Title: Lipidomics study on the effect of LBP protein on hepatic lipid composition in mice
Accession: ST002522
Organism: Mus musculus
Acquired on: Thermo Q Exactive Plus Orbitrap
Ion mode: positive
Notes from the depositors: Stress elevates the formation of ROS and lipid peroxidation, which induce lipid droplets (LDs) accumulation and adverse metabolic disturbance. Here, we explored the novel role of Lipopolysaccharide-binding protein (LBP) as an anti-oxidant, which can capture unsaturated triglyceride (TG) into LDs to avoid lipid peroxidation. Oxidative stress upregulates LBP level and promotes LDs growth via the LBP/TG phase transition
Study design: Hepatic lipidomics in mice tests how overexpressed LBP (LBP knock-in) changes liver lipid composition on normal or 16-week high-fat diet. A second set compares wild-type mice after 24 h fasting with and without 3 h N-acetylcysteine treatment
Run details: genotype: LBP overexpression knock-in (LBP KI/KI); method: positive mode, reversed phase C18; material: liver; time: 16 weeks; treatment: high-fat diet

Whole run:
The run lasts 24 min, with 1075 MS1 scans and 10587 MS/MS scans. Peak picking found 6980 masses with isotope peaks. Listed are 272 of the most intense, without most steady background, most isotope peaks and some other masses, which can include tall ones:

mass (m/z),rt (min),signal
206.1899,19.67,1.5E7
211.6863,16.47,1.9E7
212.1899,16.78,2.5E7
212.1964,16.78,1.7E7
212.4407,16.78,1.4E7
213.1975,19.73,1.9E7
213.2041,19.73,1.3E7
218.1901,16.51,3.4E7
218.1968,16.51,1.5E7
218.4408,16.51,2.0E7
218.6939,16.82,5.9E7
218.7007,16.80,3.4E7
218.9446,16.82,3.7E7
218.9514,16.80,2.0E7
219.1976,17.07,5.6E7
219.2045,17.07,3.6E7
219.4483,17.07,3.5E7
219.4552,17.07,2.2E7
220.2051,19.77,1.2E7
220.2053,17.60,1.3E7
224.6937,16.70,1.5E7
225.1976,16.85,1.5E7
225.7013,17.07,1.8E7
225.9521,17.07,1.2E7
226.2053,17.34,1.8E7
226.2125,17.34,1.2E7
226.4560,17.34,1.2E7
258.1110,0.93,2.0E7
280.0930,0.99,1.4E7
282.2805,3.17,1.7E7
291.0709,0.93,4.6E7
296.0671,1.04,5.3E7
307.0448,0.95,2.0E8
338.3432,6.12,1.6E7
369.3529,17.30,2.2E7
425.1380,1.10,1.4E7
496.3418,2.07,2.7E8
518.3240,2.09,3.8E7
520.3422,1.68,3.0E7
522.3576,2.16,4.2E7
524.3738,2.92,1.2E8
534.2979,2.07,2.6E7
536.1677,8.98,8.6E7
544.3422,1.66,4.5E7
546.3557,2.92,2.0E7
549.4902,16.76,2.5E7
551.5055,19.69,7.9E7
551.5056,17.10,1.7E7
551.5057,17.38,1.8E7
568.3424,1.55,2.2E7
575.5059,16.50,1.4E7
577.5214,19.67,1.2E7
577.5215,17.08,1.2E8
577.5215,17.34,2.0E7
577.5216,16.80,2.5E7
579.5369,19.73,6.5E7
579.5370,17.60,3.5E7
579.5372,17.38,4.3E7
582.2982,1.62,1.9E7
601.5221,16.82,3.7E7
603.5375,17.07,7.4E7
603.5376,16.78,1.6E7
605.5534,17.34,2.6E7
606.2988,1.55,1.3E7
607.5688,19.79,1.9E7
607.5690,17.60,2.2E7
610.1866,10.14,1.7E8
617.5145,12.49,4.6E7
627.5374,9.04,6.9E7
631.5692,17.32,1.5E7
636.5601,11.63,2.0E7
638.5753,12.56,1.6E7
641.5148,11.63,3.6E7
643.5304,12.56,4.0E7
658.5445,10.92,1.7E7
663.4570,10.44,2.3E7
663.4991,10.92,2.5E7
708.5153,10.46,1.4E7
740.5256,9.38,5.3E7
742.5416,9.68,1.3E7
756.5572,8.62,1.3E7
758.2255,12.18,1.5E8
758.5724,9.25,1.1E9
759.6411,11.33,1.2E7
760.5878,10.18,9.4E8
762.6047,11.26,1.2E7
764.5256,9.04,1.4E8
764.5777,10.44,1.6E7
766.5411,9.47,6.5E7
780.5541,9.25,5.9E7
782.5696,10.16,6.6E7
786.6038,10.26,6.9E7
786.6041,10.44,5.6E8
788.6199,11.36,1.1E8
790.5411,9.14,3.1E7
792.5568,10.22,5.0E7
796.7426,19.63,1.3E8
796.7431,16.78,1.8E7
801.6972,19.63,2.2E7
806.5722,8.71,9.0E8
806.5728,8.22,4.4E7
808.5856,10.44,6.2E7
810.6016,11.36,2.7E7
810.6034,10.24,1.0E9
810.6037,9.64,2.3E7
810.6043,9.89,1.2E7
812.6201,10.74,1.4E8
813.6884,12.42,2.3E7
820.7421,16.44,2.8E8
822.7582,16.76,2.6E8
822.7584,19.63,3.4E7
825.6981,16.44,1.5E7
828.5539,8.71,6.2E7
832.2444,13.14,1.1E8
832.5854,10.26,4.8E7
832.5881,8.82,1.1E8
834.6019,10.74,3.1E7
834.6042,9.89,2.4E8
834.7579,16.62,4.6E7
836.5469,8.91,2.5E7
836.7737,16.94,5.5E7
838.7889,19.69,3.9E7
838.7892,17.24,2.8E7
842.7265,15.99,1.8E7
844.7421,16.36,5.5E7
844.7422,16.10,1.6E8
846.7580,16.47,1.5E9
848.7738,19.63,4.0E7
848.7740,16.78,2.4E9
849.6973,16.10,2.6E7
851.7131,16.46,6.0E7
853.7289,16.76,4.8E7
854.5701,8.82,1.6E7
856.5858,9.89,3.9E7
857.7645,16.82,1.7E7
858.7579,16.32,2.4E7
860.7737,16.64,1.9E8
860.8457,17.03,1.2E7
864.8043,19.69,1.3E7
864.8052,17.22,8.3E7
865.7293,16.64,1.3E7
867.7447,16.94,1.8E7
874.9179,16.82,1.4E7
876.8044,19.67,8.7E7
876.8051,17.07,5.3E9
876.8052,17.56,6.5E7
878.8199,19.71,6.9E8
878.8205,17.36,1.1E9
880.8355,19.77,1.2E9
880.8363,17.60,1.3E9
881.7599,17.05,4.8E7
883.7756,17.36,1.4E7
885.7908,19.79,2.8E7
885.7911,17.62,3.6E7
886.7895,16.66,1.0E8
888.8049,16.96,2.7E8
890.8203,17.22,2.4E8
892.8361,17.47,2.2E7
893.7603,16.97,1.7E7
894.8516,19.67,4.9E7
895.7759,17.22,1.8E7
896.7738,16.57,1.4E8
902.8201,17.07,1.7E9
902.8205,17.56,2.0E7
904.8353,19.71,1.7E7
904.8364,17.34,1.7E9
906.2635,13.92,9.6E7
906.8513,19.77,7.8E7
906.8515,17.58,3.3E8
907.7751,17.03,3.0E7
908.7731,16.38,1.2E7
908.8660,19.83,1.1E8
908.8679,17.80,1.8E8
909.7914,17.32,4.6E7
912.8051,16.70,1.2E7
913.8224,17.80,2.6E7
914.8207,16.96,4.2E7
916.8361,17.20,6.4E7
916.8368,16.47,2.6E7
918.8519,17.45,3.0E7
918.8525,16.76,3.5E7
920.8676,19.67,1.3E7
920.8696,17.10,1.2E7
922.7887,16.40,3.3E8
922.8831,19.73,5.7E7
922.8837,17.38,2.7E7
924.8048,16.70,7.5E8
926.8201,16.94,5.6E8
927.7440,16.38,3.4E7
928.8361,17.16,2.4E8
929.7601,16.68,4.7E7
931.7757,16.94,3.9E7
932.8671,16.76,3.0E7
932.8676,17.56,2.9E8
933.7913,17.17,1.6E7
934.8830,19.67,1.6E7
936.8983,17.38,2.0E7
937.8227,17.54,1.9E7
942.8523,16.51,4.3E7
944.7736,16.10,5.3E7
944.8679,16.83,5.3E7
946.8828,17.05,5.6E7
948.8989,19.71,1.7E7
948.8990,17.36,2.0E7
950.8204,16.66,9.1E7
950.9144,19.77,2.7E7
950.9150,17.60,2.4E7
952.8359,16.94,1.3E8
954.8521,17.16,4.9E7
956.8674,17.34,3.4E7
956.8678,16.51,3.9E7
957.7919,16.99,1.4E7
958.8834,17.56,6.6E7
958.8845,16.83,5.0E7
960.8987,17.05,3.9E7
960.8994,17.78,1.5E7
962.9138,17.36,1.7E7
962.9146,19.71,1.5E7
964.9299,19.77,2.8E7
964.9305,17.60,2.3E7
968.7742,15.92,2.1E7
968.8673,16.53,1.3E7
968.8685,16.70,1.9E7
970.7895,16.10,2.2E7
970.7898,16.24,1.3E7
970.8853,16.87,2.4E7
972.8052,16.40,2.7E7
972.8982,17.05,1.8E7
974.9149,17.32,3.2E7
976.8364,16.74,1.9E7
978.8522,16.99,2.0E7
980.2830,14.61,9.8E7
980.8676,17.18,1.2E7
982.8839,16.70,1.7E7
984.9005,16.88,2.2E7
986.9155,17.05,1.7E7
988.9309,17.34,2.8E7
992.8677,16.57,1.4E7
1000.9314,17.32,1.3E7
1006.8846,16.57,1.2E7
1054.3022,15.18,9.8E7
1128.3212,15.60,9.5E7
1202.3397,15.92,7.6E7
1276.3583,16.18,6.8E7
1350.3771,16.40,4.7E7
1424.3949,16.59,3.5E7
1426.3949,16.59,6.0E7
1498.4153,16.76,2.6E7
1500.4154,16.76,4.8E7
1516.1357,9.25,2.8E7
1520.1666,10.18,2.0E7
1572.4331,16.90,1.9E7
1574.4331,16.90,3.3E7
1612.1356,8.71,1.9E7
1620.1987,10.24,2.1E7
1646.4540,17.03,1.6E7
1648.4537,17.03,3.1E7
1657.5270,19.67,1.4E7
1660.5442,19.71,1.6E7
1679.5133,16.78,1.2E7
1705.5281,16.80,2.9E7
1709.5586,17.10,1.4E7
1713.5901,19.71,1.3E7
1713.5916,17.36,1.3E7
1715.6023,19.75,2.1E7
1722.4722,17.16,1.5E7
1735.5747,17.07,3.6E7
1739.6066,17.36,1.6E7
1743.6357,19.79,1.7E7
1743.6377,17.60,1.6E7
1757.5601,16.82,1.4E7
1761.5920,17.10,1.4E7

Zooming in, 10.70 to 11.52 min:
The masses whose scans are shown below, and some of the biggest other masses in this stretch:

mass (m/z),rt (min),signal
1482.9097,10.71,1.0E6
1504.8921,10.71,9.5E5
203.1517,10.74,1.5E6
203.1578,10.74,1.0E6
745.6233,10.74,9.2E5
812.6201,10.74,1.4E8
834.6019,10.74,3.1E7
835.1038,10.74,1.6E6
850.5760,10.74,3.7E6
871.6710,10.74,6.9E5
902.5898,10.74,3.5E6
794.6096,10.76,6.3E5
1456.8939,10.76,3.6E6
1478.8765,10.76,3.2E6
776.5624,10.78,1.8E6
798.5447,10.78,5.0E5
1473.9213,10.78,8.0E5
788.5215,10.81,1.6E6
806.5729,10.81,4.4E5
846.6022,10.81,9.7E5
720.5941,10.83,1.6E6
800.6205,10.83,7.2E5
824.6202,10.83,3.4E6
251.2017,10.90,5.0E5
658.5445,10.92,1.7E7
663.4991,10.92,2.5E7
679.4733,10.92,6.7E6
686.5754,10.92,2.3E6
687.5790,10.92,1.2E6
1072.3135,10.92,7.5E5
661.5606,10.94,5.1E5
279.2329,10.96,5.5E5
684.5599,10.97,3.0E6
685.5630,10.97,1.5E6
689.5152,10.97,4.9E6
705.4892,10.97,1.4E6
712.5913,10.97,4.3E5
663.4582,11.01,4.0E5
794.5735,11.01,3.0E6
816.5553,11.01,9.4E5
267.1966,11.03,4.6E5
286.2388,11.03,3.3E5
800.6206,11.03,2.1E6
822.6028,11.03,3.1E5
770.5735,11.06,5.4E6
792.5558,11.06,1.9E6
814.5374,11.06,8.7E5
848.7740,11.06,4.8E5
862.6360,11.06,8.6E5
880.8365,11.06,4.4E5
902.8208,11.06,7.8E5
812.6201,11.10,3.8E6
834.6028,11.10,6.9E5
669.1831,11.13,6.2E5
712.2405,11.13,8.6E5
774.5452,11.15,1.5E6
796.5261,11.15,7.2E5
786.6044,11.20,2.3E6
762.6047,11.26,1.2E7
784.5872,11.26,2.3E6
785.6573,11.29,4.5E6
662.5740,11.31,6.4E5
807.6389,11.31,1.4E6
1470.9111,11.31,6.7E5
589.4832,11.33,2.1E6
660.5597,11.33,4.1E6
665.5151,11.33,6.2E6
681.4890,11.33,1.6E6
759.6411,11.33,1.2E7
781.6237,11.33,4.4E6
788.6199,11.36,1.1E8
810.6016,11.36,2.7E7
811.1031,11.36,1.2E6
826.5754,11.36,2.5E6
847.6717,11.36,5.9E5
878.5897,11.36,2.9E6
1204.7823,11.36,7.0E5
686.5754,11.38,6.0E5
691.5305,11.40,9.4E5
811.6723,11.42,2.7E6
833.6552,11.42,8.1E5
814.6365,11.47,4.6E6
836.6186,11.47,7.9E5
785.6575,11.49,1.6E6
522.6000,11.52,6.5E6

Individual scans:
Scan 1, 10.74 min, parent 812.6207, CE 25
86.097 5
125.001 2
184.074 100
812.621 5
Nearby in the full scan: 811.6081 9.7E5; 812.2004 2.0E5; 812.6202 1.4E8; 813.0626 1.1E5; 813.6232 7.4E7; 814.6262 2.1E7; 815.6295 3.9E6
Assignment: Lipid PC 38:3 (C46H86NO8P, [M+H]+); chains and positions are not fixed. Confidence 0.97.
Peak assignments: 812.621 = C46H87NO8P+ (precursor) | 184.074 = C5H15NO4P+ | 86.097 = C5H12N+

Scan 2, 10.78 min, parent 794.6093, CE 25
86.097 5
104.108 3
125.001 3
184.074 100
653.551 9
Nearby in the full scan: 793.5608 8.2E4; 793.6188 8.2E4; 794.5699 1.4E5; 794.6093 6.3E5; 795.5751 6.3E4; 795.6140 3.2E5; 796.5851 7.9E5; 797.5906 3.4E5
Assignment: [M+H]+ of PC O-38:5, C46H84NO7P (rule-based lipid annotation).
Peak assignments: 653.551 = C36H78O7P+ | 184.074 = C5H15NO4P+ | 86.097 = C5H12N+

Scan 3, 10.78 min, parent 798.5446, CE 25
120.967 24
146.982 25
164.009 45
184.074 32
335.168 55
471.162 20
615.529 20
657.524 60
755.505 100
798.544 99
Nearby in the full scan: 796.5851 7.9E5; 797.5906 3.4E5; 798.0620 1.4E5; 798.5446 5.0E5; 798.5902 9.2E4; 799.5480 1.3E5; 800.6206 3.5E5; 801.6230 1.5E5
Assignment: The ion is C45H78NNaO7P+. Confidence 0.92.
Peak assignments: 798.544 = C45H78NNaO7P+ (precursor) | 755.505 = C43H73NaO7P+ (loss of C2H5N) | 335.168 = C22H23O3+ | 164.009 = C2H8NNaO4P+ | 146.982 = C2H5NaO4P+

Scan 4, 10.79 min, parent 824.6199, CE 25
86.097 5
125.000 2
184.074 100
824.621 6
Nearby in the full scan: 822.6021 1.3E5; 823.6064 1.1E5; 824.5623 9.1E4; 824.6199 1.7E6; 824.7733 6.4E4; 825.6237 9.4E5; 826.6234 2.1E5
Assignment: C47H87NO8P+; most likely C47H86NO8P as [M+H]+. No structure assigned. Confidence 1.00.
Peak assignments: 824.621 = C47H87NO8P+ (precursor) | 184.074 = C5H15NO4P+ | 86.097 = C5H12N+

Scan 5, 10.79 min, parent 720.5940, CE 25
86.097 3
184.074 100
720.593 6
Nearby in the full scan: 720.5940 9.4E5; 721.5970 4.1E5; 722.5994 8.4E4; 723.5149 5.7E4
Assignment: The ion is C40H83NO7P+. Confidence 1.00.
Peak assignments: 720.593 = C40H83NO7P+ (precursor) | 184.074 = C5H15NO4P+

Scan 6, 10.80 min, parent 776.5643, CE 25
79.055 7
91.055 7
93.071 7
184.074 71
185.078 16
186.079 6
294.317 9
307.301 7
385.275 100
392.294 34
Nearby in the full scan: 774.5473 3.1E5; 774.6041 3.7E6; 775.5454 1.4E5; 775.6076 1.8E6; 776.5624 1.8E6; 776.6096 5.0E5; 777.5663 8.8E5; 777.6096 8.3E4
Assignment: The ion is C45H79NO7P+. Confidence 0.99.
Peak assignments: 392.294 = C20H43NO4P+ | 307.301 = C21H39O+ | 294.317 = C20H40N+ | 184.074 = C5H15NO4P+ | 93.071 = C7H9+ | 91.055 = C7H7+ | 79.055 = C6H7+

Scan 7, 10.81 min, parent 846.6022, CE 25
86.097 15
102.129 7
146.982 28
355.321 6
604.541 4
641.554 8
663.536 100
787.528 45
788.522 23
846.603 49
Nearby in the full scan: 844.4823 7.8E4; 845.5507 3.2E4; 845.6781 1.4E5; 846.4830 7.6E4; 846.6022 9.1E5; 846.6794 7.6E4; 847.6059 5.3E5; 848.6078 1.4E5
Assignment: Elutes with scan 4, and the two masses fit one molecule, C47H86NO8P, as [M+H]+ there and [M+Na]+ here. The ion is then C47H86NNaO8P+.
Peak assignments: 846.603 = C47H86NNaO8P+ (precursor) | 787.528 = C44H77NaO8P+ (loss of C3H9N) | 146.982 = C2H5NaO4P+ | 102.129 = C6H16N+ | 86.097 = C5H12N+

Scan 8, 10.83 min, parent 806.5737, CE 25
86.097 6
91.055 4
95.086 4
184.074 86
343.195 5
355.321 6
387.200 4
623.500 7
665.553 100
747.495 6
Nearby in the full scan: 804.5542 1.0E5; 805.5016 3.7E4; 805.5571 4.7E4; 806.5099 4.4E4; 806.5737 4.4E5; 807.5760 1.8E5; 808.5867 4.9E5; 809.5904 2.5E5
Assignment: The ion is C46H81NO8P+.

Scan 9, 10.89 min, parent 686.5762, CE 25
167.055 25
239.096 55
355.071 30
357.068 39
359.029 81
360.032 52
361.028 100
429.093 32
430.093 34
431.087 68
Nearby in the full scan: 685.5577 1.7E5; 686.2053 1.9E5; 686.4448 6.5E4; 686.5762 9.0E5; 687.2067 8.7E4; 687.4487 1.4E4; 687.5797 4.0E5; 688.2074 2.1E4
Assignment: The ion is C43H76NO5+. A better scan would help confirm this.

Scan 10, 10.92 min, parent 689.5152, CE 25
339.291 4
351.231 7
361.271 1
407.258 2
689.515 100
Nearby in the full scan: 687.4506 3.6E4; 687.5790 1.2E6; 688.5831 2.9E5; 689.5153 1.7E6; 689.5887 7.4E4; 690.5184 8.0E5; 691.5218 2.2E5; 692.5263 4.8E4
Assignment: Tentative composition C43H70NaO5+.
Peak assignments: 689.515 = C43H70NaO5+ (precursor) | 407.258 = C25H36NaO3+ | 351.231 = C22H32NaO2+

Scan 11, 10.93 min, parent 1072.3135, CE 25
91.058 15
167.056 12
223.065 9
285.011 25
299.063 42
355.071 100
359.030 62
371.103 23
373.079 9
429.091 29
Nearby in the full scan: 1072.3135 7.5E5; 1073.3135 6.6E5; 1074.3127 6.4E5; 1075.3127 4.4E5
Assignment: Reads as siloxane background ion. Confidence 0.95.

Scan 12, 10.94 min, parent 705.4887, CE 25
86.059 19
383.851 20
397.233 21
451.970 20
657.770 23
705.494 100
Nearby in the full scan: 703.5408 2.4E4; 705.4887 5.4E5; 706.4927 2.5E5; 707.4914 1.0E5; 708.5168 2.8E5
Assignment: Comes out with scan 10, and together they fit one molecule, C43H70O5, as [M+Na]+ there and [M+K]+ here. So this ion is probably C43H70KO5+.

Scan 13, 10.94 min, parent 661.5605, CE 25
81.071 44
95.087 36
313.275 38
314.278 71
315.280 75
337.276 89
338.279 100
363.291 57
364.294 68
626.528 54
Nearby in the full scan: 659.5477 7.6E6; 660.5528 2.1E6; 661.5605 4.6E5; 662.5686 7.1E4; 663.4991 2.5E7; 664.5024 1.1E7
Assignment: The ion is C41H74NO5+. Confidence 0.95. Class: Glycerolipids. What was isolated is the M+1 isotope of that ion.

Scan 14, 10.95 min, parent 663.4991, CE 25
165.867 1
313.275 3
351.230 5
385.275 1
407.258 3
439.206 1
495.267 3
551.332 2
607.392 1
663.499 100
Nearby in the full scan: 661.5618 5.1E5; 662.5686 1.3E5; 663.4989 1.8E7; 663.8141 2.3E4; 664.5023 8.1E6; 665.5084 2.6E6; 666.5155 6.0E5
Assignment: The ion is C41H68NaO5+.

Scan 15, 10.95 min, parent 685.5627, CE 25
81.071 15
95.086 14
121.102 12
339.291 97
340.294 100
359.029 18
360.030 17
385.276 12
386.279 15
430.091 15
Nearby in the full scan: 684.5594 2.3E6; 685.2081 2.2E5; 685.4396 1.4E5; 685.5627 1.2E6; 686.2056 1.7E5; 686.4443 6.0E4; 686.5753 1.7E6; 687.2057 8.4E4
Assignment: Tentative composition C43H74NO5+. What was isolated is the M+1 isotope of that ion.

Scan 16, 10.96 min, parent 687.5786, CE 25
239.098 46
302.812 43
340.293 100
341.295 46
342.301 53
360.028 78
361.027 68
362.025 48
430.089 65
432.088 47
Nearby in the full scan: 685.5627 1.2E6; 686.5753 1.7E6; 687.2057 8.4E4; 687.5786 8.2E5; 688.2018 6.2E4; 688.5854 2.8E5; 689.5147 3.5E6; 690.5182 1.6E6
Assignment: The ion is C43H76NO5+. What was isolated is the M+1 isotope of that ion.

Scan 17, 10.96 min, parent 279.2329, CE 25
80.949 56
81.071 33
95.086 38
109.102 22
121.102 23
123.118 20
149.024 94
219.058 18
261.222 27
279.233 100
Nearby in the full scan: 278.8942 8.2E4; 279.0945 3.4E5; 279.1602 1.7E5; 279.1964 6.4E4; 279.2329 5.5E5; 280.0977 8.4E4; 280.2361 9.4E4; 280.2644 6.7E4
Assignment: The ion is C18H31O2+. Confidence 1.00. The spectrum may be mixed.
Peak assignments: 279.233 = C18H31O2+ (precursor) | 123.118 = C9H15+ | 121.102 = C9H13+ | 109.102 = C8H13+ | 95.086 = C7H11+ | 81.071 = C6H9+

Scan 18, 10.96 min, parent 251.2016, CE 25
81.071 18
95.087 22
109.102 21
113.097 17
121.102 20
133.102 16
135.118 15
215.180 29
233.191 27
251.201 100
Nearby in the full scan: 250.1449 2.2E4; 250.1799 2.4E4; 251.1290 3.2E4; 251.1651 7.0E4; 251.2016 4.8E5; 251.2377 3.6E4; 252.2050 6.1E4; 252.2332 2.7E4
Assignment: The ion is C16H27O2+. Confidence 1.00.
Peak assignments: 251.201 = C16H27O2+ (precursor) | 233.191 = C16H25O+ (loss of H2O) | 135.118 = C10H15+ | 133.102 = C10H13+ | 121.102 = C9H13+ | 113.097 = C7H13O+ | 109.102 = C8H13+ | 95.087 = C7H11+ | 81.071 = C6H9+

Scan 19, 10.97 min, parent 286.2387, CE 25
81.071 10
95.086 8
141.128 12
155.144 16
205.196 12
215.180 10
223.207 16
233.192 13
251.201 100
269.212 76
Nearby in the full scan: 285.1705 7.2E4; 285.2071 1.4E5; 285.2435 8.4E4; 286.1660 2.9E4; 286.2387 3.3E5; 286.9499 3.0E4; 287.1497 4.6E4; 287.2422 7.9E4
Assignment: C16H32NO3+; most likely C16H28O3 as [M+NH4]+. No structure assigned.

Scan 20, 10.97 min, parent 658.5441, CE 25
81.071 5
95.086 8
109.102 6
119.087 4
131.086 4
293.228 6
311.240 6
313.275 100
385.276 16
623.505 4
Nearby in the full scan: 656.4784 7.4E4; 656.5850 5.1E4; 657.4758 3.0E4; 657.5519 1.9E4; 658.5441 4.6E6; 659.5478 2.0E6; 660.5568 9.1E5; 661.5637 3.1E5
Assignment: Elutes with scan 14, and together they fit one molecule, C41H68O5, as [M+Na]+ there and [M+NH4]+ here. The fragments point to diacylglycerol: DG 16:0_22:6, C41H68O5, [M+NH4]+.
Peak assignments: 385.276 = C25H37O3+ | 311.240 = C22H31O+ | 293.228 = C22H29+ | 131.086 = C10H11+ | 119.087 = C9H11+ | 109.102 = C8H13+ | 95.086 = C7H11+ | 81.071 = C6H9+

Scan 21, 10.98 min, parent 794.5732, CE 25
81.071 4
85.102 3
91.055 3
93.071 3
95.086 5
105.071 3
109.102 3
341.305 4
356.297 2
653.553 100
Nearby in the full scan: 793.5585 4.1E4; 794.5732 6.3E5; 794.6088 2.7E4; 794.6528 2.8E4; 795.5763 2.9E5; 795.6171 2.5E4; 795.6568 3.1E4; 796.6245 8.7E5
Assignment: PE 40:5, C45H80NO8P, [M+H]+; phosphatidylethanolamine by its class-specific fragments. Sum composition; the individual chains are not resolved.
Peak assignments: 95.086 = C7H11+

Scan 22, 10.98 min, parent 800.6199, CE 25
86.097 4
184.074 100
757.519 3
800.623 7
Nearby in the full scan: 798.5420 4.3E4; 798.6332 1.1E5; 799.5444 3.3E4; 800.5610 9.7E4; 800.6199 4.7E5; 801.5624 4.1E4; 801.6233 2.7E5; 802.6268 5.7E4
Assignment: The ion is C45H87NO8P+. Confidence 1.00.
Peak assignments: 800.623 = C45H87NO8P+ (precursor) | 184.074 = C5H15NO4P+

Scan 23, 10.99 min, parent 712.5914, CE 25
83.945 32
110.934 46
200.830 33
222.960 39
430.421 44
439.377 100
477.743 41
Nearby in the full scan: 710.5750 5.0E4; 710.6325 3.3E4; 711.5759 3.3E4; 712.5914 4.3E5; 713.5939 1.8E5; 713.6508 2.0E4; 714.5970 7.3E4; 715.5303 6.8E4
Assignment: The ion is C45H78NO5+. A better scan would help confirm this. Some main peaks are unassigned, so the spectrum may be mixed.

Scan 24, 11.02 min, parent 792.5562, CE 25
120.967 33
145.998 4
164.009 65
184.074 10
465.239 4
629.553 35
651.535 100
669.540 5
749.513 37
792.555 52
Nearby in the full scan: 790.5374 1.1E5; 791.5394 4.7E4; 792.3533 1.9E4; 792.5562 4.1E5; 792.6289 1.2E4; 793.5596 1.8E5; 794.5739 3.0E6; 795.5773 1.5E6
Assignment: The ion is C43H80NNaO8P+. Confidence 0.96. Class: Glycerophospholipids.
Peak assignments: 792.555 = C43H80NNaO8P+ (precursor) | 749.513 = C41H75NaO8P+ (loss of C2H5N) | 669.540 = C41H75NaO3P+ | 651.535 = C41H72NaO4+ | 164.009 = C2H8NNaO4P+

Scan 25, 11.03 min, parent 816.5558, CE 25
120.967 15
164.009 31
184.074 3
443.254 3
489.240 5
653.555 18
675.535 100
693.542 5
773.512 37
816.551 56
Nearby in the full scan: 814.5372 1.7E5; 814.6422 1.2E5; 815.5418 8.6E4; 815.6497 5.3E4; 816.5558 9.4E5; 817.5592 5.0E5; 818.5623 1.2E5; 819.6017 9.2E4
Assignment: Elutes with scan 21, and the two masses fit one molecule, C45H80NO8P, as [M+H]+ there and [M+Na]+ here. Without that clue: Lipid: PE 42:8 (C47H78NO8P, [M+H]+).
Peak assignments: 816.551 = C47H79NO8P+ (precursor) | 693.542 = C45H74O3P+ | 653.555 = C43H73O4+

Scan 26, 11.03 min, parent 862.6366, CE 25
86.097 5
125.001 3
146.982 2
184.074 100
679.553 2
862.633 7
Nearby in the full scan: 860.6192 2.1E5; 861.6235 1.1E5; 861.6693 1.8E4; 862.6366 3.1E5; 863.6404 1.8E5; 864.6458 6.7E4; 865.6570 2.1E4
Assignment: C50H89NO8P+; most likely C50H88NO8P as [M+H]+. No structure assigned. Confidence 0.92.
Peak assignments: 862.633 = C50H89NO8P+ (precursor) | 184.074 = C5H15NO4P+ | 86.097 = C5H12N+

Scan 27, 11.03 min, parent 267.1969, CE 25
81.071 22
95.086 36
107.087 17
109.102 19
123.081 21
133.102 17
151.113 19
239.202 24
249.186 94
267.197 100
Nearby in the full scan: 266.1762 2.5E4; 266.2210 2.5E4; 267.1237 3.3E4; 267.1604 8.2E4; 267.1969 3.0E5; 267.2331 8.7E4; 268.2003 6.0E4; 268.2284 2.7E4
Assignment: The ion is C16H27O3+. Confidence 1.00.
Peak assignments: 267.197 = C16H27O3+ (precursor) | 239.202 = C15H27O2+ (loss of CO) | 151.113 = C10H15O+ | 133.102 = C10H13+ | 123.081 = C8H11O+ | 109.102 = C8H13+ | 107.087 = C8H11+ | 95.086 = C7H11+ | 81.071 = C6H9+

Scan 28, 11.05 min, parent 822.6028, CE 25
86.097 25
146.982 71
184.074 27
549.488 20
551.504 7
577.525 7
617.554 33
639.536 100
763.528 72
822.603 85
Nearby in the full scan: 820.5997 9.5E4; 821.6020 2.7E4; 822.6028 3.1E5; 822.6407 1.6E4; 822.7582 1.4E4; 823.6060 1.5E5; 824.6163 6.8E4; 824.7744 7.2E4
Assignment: Tentative composition C45H86NNaO8P+.
Peak assignments: 822.603 = C45H86NNaO8P+ (precursor) | 763.528 = C42H77NaO8P+ (loss of C3H9N) | 577.525 = C37H69O4+ | 551.504 = C33H68NaO4+ | 549.488 = C33H66NaO4+ | 146.982 = C2H5NaO4P+ | 86.097 = C5H12N+

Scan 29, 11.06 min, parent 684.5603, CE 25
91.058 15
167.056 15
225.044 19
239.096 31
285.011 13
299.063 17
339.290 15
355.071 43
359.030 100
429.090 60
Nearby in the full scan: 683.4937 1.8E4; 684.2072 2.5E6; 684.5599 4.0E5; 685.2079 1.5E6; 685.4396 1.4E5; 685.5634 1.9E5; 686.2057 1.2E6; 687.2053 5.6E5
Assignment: Appears at about the same time as scan 10, and the two masses fit one molecule, C43H70O5, as [M+Na]+ there and [M+NH4]+ here. Going by this scan only: Reads as siloxane background ion. Confidence 0.95. The spectrum may be mixed.

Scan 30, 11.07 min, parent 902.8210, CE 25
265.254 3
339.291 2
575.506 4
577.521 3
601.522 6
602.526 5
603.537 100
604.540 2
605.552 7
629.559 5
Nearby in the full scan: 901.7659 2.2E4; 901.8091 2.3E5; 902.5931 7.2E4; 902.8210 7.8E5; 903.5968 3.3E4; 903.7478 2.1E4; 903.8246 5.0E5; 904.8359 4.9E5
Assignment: Level 3: TG 54:3 | C57H104O6 | [M+NH4]+. Only the total of carbons and double bonds is known.
Peak assignments: 601.522 = C39H69O4+

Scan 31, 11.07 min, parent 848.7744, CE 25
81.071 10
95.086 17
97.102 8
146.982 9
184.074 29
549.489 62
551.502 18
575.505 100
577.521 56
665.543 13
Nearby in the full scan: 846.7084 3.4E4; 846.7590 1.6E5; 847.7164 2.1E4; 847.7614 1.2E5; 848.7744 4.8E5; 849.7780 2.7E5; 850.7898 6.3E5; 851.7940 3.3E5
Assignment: Level 3: TG 50:2 | C53H98O6 | [M+NH4]+.
Peak assignments: 97.102 = C7H13+ | 95.086 = C7H11+ | 81.071 = C6H9+

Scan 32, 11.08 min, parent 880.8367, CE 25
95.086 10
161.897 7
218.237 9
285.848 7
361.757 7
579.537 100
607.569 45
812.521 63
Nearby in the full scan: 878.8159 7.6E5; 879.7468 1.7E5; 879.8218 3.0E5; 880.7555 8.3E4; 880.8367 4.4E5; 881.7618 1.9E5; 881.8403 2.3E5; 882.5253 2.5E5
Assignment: triacylglycerol; TG 52:0; C55H106O6; [M+NH4]+. Sum composition; the individual chains are not resolved.
Peak assignments: 607.569 = C39H75O4+ | 579.537 = C37H71O4+ | 95.086 = C7H11+

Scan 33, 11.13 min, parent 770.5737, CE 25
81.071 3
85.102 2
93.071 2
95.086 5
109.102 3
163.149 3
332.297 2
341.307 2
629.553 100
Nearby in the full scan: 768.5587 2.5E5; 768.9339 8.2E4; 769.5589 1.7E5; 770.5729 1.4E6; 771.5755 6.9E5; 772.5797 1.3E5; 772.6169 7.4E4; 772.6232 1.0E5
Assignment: phosphatidylethanolamine; PE 38:3; C43H80NO8P; [M+H]+.
Peak assignments: 629.553 = C41H73O4+ | 95.086 = C7H11+

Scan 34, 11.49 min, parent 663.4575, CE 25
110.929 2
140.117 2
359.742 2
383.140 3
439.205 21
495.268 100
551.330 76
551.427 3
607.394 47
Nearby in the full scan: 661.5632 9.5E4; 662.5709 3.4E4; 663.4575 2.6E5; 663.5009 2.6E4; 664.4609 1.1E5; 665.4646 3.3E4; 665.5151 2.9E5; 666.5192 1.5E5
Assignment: C42H63O4P, seen as [M+H]+. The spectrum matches Tris(2,4-di-tert-butylphenyl)phosphate, CC(C)(C)c1ccc(OP(=O)(Oc2ccc(C(C)(C)C)cc2C(C)(C)C)Oc2ccc(C(C)(C)C)cc2C(C)(C)C)c(C(C)(C)C)c1 (MSI level 2).
Peak assignments: 607.394 = C38H56O4P+ (loss of C4H8) | 495.268 = C30H40O4P+

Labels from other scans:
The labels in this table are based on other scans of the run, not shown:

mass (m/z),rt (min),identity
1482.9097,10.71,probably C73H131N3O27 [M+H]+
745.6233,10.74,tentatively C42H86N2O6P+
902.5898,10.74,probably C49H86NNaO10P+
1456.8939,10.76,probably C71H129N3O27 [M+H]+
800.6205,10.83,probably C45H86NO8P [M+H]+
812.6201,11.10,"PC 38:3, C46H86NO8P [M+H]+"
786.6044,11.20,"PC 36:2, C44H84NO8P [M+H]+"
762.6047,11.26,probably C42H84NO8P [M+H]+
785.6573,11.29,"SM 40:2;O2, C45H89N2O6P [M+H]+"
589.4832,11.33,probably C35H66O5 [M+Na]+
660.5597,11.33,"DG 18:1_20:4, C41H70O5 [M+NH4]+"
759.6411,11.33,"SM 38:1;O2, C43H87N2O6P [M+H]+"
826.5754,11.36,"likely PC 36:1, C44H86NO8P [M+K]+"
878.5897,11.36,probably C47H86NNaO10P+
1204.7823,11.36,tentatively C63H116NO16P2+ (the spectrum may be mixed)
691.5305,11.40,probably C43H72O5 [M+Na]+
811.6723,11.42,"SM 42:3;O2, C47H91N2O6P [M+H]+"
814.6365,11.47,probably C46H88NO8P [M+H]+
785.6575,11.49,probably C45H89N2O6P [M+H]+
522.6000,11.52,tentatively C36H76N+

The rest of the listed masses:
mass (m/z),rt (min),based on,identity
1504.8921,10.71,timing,probably [M+Na]+ of the molecule that gives 1482.9097 (C73H131N3O27)
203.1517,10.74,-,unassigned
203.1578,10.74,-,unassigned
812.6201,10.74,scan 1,"PC 38:3, C46H86NO8P [M+H]+"
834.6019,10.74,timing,probably [M+Na]+ of the molecule that gives 812.6201 (PC 38:3)
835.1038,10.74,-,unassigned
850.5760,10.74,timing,probably [M+K]+ of the molecule that gives 812.6201 (PC 38:3)
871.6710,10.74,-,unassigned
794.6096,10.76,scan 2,"PC O-38:5, C46H84NO7P [M+H]+"
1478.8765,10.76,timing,probably [M+Na]+ of the molecule that gives 1456.8939 (C71H129N3O27)
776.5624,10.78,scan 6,C45H79NO7P+
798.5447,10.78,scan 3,C45H78NNaO7P+
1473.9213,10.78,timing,probably [M+NH4]+ of the molecule that gives 1456.8939 (C71H129N3O27)
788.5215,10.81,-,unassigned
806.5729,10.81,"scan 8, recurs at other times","probably C46H81NO8P+ (perhaps background, or a peak's tail)"
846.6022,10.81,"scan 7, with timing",probably [M+Na]+ of the molecule that gives 824.6202 (C47H86NO8P)
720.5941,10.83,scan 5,C40H83NO7P+
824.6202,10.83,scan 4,probably C47H86NO8P [M+H]+
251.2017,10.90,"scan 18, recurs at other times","C16H27O2+ (perhaps background, or a peak's tail)"
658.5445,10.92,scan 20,"DG 16:0_22:6, C41H68O5 [M+NH4]+"
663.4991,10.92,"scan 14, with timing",probably [M+Na]+ of the molecule that gives 658.5445 (DG 16:0_22:6)
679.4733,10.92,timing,probably [M+K]+ of the molecule that gives 658.5445 (DG 16:0_22:6)
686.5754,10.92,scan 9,probably C43H76NO5+
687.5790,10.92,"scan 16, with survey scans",probably an isotope peak of 686.5754
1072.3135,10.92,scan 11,probably a siloxane background ion
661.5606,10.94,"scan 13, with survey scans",probably an isotope peak of 658.5445
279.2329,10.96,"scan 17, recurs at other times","C18H31O2+ (the spectrum may be mixed) (perhaps background, or a peak's tail)"
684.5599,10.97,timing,probably [M+NH4]+ of the molecule that gives 689.5152 (tentatively C43H70O5)
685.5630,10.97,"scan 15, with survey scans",probably an isotope peak of 684.5599
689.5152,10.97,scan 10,"tentatively C43H70NaO5+, which with 684.5599 and 705.4892 fits [M+Na]+ of C43H70O5"
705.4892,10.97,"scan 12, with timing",probably [M+K]+ of the molecule that gives 689.5152 (tentatively C43H70O5)
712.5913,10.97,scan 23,probably C45H78NO5+ (the spectrum may be mixed)
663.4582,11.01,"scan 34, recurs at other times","putatively Tris(2,4-di-tert-butylphenyl)phosphate, C42H63O4P [M+H]+, usually a lab contaminant (perhaps background, or a peak's tail)"
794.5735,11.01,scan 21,"PE 40:5, C45H80NO8P [M+H]+"
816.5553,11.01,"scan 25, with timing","PE 42:8, C47H78NO8P [M+H]+, though it may just be [M+Na]+ of the molecule that gives 794.5735 (PE 40:5)"
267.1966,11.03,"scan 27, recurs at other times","C16H27O3+ (perhaps background, or a peak's tail)"
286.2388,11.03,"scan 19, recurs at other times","probably C16H28O3 [M+NH4]+ (perhaps background, or a peak's tail)"
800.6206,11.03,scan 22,C45H87NO8P+
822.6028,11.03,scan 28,tentatively C45H86NNaO8P+
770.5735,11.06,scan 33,"PE 38:3, C43H80NO8P [M+H]+"
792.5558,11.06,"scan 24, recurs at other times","C43H80NNaO8P+ (perhaps background, or a peak's tail)"
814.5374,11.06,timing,probably [M+2Na-H]+ of the molecule that gives 770.5735 (PE 38:3)
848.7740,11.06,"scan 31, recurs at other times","TG 50:2, C53H98O6 [M+NH4]+ (perhaps background, or a peak's tail)"
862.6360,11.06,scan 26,probably C50H88NO8P [M+H]+
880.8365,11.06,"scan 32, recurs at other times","TG 52:0, C55H106O6 [M+NH4]+ (perhaps background, or a peak's tail)"
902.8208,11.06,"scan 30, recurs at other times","TG 54:3, C57H104O6 [M+NH4]+ (perhaps background, or a peak's tail)"
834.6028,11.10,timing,probably [M+Na]+ of the molecule that gives 812.6201 (PC 38:3)
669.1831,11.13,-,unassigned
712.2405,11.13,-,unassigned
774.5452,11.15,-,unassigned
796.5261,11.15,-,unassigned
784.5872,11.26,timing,probably [M+Na]+ of the molecule that gives 762.6047 (C42H84NO8P)
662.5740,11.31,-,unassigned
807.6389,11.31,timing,probably [M+Na]+ of the molecule that gives 785.6573 (SM 40:2;O2)
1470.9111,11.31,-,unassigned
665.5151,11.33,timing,probably [M+Na]+ of the molecule that gives 660.5597 (DG 18:1_20:4)
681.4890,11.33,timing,probably [M+K]+ of the molecule that gives 660.5597 (DG 18:1_20:4)
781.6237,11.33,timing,probably [M+Na]+ of the molecule that gives 759.6411 (SM 38:1;O2)
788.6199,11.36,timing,probably [M+H]+ of the molecule that gives 826.5754 (likely PC 36:1)
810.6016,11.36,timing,probably [M+Na]+ of the molecule that gives 826.5754 (likely PC 36:1)
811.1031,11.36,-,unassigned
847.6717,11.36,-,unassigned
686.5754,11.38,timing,probably [M+NH4]+ of the molecule that gives 691.5305 (C43H72O5)
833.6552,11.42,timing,probably [M+Na]+ of the molecule that gives 811.6723 (SM 42:3;O2)
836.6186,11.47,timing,probably [M+Na]+ of the molecule that gives 814.6365 (C46H88NO8P)

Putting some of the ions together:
- At 10.71 min, 2 masses probably come from one molecule, C73H131N3O27: 1482.9097 [M+H]+ and 1504.8921 [M+Na]+.
- At 10.74 min, 3 masses probably come from one molecule, PC 38:3 (C46H86NO8P): 812.6201 [M+H]+, 834.6019 [M+Na]+ and 850.5760 [M+K]+.
- At 10.76 min, 3 masses probably come from one molecule, C71H129N3O27: 1456.8939 [M+H]+, 1478.8765 [M+Na]+ and 1473.9213 [M+NH4]+.
- At 10.83 min, 2 masses probably come from one molecule, C47H86NO8P: 824.6202 [M+H]+ and 846.6022 [M+Na]+.
- At 10.92 min, 3 masses probably come from one molecule, DG 16:0_22:6 (C41H68O5): 658.5445 [M+NH4]+, 663.4991 [M+Na]+ and 679.4733 [M+K]+.
- At 10.97 min, 3 masses probably come from one molecule, C43H70O5: 689.5152 [M+Na]+, 684.5599 [M+NH4]+ and 705.4892 [M+K]+.
- At 11.06 min, 2 masses probably come from one molecule, PE 38:3 (C43H80NO8P): 770.5735 [M+H]+ and 814.5374 [M+2Na-H]+.
- At 11.10 min, 2 masses probably come from one molecule, PC 38:3 (C46H86NO8P): 812.6201 [M+H]+ and 834.6028 [M+Na]+.
- At 11.26 min, 2 masses probably come from one molecule, C42H84NO8P: 762.6047 [M+H]+ and 784.5872 [M+Na]+.
- At 11.29 min, 2 masses probably come from one molecule, SM 40:2;O2 (C45H89N2O6P): 785.6573 [M+H]+ and 807.6389 [M+Na]+.
- At 11.33 min, 2 masses probably come from one molecule, SM 38:1;O2 (C43H87N2O6P): 759.6411 [M+H]+ and 781.6237 [M+Na]+.
- At 11.33 min, 3 masses probably come from one molecule, DG 18:1_20:4 (C41H70O5): 660.5597 [M+NH4]+, 665.5151 [M+Na]+ and 681.4890 [M+K]+.
- At 11.36 min, 3 masses probably come from one molecule, likely PC 36:1 (C44H86NO8P): 826.5754 [M+K]+, 788.6199 [M+H]+ and 810.6016 [M+Na]+.
- At 11.40 min, 2 masses probably come from one molecule, C43H72O5: 691.5305 [M+Na]+ and 686.5754 [M+NH4]+.
- At 11.42 min, 2 masses probably come from one molecule, SM 42:3;O2 (C47H91N2O6P): 811.6723 [M+H]+ and 833.6552 [M+Na]+.
- At 11.47 min, 2 masses probably come from one molecule, C46H88NO8P: 814.6365 [M+H]+ and 836.6186 [M+Na]+.